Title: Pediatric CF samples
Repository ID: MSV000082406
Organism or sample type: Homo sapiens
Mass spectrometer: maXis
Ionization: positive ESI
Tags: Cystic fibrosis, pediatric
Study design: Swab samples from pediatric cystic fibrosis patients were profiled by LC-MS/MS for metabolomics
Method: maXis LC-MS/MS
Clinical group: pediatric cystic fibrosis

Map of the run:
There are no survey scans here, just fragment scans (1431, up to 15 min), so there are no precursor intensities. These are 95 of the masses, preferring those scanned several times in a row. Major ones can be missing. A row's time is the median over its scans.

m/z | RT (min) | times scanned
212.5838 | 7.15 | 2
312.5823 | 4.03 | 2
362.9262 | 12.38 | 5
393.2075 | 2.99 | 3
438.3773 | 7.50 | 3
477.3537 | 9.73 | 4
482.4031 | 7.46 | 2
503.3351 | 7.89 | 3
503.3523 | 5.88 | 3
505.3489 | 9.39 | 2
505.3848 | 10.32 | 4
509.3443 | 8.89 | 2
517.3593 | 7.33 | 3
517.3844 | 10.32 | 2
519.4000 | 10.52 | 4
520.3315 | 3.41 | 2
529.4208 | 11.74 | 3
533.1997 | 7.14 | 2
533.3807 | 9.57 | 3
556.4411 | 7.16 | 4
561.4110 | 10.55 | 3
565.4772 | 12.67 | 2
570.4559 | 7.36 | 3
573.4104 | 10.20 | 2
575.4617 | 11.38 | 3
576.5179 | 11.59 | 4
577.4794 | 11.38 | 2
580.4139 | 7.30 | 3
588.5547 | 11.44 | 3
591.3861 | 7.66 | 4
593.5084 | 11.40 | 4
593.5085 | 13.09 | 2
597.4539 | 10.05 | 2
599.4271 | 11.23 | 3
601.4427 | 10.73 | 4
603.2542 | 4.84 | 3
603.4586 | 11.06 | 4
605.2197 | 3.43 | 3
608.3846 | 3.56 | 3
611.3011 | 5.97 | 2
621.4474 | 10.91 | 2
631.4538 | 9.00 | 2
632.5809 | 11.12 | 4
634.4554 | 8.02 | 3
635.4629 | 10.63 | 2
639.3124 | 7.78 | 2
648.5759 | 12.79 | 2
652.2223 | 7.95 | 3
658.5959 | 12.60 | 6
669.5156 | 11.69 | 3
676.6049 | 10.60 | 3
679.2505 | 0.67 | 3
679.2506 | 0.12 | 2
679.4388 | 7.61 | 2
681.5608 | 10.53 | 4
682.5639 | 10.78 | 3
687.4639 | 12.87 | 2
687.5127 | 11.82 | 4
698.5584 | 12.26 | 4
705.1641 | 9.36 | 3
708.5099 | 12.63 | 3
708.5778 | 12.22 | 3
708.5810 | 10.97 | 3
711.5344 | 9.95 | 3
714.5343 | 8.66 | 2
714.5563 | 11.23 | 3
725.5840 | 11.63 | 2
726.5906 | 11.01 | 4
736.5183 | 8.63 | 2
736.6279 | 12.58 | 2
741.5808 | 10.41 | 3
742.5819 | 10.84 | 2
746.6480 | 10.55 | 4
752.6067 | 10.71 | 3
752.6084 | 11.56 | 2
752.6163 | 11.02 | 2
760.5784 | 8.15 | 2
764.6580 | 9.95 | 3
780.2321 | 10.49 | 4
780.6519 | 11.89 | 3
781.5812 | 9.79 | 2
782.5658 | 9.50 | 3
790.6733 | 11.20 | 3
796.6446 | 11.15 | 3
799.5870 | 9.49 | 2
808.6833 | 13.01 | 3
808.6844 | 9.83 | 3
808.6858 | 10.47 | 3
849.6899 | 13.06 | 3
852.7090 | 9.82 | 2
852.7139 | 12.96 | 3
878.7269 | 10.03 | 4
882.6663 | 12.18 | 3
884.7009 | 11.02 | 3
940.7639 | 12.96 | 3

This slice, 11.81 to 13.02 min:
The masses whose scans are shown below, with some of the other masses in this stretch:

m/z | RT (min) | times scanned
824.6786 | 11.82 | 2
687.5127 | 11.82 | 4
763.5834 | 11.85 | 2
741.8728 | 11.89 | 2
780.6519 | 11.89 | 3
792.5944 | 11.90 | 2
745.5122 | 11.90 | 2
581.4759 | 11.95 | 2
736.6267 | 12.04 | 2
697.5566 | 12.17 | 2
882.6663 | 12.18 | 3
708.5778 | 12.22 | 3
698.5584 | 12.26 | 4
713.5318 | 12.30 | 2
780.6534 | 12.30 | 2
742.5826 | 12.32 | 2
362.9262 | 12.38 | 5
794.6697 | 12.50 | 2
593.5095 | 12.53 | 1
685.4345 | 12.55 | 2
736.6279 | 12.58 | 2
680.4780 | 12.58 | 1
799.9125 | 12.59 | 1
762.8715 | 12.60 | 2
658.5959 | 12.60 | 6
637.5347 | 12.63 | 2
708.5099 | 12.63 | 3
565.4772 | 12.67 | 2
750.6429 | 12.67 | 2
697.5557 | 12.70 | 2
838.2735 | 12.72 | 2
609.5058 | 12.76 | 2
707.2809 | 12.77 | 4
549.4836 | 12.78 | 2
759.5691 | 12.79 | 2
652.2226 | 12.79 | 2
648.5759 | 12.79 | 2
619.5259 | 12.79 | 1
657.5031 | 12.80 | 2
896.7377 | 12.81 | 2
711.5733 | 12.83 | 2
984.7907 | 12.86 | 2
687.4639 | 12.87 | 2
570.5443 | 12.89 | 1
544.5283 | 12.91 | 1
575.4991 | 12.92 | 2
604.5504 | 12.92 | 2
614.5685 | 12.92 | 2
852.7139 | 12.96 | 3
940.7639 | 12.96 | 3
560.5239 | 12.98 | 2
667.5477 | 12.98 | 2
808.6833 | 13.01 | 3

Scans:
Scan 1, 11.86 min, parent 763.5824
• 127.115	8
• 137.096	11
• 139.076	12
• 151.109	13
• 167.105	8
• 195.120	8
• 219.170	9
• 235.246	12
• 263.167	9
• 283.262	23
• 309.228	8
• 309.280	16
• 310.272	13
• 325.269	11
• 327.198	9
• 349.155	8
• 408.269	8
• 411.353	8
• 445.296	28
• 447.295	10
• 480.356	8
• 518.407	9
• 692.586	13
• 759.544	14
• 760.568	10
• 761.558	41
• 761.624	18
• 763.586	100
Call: No confident match or formula.

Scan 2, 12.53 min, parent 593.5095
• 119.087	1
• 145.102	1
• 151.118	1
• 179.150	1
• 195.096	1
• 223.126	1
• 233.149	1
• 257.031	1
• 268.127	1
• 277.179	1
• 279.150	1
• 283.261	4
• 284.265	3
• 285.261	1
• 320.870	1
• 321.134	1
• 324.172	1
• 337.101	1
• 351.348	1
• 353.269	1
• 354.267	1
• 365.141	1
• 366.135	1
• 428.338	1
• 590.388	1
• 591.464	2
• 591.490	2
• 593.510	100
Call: Tentative composition C35H70NaO5+. This ion alone may not settle the call.

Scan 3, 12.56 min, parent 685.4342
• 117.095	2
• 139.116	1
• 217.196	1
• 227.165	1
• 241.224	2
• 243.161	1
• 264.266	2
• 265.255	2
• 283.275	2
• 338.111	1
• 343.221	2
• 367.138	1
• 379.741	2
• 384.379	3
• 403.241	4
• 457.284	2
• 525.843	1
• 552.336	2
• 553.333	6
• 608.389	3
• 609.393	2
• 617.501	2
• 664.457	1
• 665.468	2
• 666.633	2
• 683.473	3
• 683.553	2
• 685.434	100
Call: Tentative composition C42H63NaO4P+. This ion alone may not settle the call.

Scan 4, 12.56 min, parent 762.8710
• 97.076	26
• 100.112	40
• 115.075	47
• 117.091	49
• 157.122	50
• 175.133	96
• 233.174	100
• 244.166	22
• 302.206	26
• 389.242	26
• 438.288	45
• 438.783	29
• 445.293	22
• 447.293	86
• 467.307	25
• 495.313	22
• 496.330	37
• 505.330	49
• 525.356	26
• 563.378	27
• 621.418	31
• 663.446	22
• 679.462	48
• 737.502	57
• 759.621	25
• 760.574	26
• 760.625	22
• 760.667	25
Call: Fragments with one fitting formula: 157.122 C9H17O2+, 117.091 C6H13O2+, 100.112 C6H14N+, 97.076 C5H9N2+.

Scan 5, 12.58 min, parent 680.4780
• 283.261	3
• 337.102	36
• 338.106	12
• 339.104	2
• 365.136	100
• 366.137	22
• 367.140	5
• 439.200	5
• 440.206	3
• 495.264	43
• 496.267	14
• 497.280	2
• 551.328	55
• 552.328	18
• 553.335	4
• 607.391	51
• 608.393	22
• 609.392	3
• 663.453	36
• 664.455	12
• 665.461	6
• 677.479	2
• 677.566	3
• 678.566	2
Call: Tentative composition C42H67NO4P+. A better scan would help confirm this.

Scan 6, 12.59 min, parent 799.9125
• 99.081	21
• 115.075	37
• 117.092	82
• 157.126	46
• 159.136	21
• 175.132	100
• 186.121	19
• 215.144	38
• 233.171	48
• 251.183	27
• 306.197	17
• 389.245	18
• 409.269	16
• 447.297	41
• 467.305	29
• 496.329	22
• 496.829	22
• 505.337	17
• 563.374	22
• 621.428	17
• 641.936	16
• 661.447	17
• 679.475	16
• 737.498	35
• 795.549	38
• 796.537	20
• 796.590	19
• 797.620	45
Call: Fragments with one fitting formula: 115.075 C6H11O2+, 99.081 C6H11O+.

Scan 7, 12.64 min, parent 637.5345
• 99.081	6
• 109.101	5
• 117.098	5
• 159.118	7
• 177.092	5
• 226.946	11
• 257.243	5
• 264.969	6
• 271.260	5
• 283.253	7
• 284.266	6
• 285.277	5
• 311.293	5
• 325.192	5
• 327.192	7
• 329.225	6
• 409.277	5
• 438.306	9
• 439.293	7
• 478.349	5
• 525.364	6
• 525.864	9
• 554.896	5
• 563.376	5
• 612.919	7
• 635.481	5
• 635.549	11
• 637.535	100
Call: Tentative composition C39H73O6+. A better scan would help confirm this.

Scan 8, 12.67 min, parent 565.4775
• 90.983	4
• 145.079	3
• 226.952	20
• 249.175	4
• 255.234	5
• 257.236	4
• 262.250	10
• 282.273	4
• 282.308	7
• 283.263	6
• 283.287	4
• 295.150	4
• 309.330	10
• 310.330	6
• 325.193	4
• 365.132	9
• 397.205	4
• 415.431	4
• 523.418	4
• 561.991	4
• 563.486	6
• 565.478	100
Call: Tentative composition C33H66NaO5+. This ion alone may not settle the call.

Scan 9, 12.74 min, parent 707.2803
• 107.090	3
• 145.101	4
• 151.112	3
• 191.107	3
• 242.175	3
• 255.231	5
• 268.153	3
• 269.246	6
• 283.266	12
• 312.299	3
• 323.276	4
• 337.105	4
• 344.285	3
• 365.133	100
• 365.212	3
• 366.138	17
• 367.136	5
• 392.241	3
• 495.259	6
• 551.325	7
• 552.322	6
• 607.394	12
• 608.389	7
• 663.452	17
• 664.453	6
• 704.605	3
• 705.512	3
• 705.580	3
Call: Tentative composition C40H44NaO10+. Confidence 0.60.
Peak assignments:
  255.231: C16H31O2+
  269.246: C17H33O2+
  365.133: C29H17+
  367.136: C16H24NaO8+

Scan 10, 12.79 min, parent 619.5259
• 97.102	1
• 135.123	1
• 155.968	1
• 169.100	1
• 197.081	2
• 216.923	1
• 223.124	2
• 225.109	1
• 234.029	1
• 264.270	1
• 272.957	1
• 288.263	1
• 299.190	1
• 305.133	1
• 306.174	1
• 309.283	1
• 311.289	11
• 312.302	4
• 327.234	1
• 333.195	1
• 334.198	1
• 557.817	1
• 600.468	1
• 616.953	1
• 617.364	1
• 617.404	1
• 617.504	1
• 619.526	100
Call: Tentative composition C39H71O5+.

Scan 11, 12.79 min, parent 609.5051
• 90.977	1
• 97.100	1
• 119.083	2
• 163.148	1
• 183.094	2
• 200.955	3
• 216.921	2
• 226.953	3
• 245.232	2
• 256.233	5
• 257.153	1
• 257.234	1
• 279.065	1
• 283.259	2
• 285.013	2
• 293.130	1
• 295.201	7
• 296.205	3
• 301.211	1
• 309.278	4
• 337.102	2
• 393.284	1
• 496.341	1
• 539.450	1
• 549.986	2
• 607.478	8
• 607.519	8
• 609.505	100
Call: Tentative composition C37H69O6+. A better scan would help confirm this.

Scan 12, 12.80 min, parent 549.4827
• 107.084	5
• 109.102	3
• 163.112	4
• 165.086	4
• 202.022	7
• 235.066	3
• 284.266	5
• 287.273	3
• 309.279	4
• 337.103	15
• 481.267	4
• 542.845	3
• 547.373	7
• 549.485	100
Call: Tentative composition C33H66NaO4+. This ion alone may not settle the call.

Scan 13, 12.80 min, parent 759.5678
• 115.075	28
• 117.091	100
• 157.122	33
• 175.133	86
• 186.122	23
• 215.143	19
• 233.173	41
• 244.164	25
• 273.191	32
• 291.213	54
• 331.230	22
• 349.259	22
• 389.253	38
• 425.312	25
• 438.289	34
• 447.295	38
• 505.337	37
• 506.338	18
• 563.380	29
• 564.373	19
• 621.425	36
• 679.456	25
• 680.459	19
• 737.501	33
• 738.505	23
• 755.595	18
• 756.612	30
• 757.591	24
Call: Fragments with one fitting formula: 157.122 C9H17O2+, 117.091 C6H13O2+, 115.075 C6H11O2+.

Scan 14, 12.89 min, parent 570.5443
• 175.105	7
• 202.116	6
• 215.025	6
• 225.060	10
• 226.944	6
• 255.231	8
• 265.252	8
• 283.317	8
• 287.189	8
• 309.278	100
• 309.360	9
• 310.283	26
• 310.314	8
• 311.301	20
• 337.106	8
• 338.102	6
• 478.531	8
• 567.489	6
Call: Tentative composition C35H72NO4+. Confidence 0.73.
Peak assignments:
  255.231: C16H31O2+
  265.252: C18H33O+
  309.278: C20H37O2+
  478.531: C33H68N+

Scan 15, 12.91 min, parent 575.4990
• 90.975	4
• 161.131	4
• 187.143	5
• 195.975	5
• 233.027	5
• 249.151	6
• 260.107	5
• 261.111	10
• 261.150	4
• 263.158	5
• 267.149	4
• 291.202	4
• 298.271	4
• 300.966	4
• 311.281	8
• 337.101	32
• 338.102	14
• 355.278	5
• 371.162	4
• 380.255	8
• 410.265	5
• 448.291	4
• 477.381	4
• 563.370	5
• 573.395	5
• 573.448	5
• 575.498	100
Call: Tentative composition C35H68NaO4+. This ion alone may not settle the call.

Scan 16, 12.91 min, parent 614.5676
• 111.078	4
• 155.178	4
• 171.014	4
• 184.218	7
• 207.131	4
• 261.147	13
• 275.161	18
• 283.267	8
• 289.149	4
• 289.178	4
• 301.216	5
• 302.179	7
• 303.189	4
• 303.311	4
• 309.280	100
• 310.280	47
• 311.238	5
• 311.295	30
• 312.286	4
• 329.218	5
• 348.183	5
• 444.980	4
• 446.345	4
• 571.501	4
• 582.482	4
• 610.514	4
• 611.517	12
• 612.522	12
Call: Tentative composition C37H76NO5+. A better scan would help confirm this.

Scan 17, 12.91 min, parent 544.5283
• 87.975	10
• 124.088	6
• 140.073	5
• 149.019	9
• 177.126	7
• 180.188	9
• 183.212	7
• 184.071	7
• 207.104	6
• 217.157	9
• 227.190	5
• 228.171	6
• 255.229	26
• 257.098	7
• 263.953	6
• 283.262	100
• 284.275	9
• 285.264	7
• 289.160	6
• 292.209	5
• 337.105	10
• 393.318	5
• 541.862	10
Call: Ion C33H70NO4+, likely [M+NH4]+ of C33H66O4; structure open. A better scan would help confirm this. Confidence 0.73.
Peak assignments:
  177.126: C12H17O+
  283.262: C18H35O2+

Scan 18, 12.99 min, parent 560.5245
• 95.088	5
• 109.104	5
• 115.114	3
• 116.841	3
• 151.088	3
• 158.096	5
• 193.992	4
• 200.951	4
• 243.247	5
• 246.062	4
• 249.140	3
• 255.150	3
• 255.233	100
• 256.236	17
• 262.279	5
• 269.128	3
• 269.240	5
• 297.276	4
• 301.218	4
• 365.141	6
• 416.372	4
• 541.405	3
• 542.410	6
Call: Ion formula C33H70NO5+; adduct and structure open. A better scan would help confirm this.

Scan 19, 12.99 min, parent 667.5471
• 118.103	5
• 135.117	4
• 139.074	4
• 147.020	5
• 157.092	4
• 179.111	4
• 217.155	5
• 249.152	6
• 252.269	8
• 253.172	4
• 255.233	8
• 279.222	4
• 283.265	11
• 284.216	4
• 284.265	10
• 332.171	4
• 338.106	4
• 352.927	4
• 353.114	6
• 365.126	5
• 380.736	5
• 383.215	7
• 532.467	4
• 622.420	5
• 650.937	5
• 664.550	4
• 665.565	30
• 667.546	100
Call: Fragments with one fitting formula: 135.117 C10H15+.

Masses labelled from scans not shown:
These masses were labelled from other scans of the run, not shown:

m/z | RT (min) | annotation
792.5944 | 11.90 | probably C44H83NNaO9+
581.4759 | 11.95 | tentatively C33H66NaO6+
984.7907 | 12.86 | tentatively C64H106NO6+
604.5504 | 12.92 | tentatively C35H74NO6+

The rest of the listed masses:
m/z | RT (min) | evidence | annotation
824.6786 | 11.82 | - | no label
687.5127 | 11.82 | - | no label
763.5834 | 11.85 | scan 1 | no label
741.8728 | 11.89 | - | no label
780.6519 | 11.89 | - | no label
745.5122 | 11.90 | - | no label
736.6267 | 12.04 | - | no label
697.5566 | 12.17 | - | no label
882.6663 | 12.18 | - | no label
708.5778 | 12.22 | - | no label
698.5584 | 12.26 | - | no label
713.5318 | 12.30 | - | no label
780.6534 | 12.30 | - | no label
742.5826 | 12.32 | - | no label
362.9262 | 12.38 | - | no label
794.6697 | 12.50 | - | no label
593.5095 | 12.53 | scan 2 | tentatively C35H70NaO5+
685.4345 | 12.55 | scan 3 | tentatively C42H63NaO4P+
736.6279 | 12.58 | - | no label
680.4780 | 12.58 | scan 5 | tentatively C42H67NO4P+
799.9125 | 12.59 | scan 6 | no label
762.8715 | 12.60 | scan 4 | no label
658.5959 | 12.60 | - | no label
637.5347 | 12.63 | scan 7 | tentatively C39H73O6+
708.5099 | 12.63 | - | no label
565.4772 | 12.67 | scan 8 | tentatively C33H66NaO5+
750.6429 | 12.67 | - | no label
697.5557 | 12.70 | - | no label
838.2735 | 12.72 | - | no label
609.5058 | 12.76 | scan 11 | tentatively C37H69O6+
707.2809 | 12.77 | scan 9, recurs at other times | tentatively C40H44NaO10+ (perhaps background, or a peak's tail)
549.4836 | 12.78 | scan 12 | tentatively C33H66NaO4+
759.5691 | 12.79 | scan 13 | no label
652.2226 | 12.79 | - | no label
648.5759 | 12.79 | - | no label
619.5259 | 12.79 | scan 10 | tentatively C39H71O5+
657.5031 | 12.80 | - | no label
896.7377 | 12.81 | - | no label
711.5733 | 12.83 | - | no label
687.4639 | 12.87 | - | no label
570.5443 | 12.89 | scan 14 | tentatively C35H72NO4+
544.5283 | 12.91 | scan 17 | probably C33H66O4 [M+NH4]+
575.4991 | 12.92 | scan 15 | tentatively C35H68NaO4+
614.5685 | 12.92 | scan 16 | tentatively C37H76NO5+
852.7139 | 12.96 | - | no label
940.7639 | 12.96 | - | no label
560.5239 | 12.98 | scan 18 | probably C33H70NO5+
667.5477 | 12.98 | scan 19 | no label
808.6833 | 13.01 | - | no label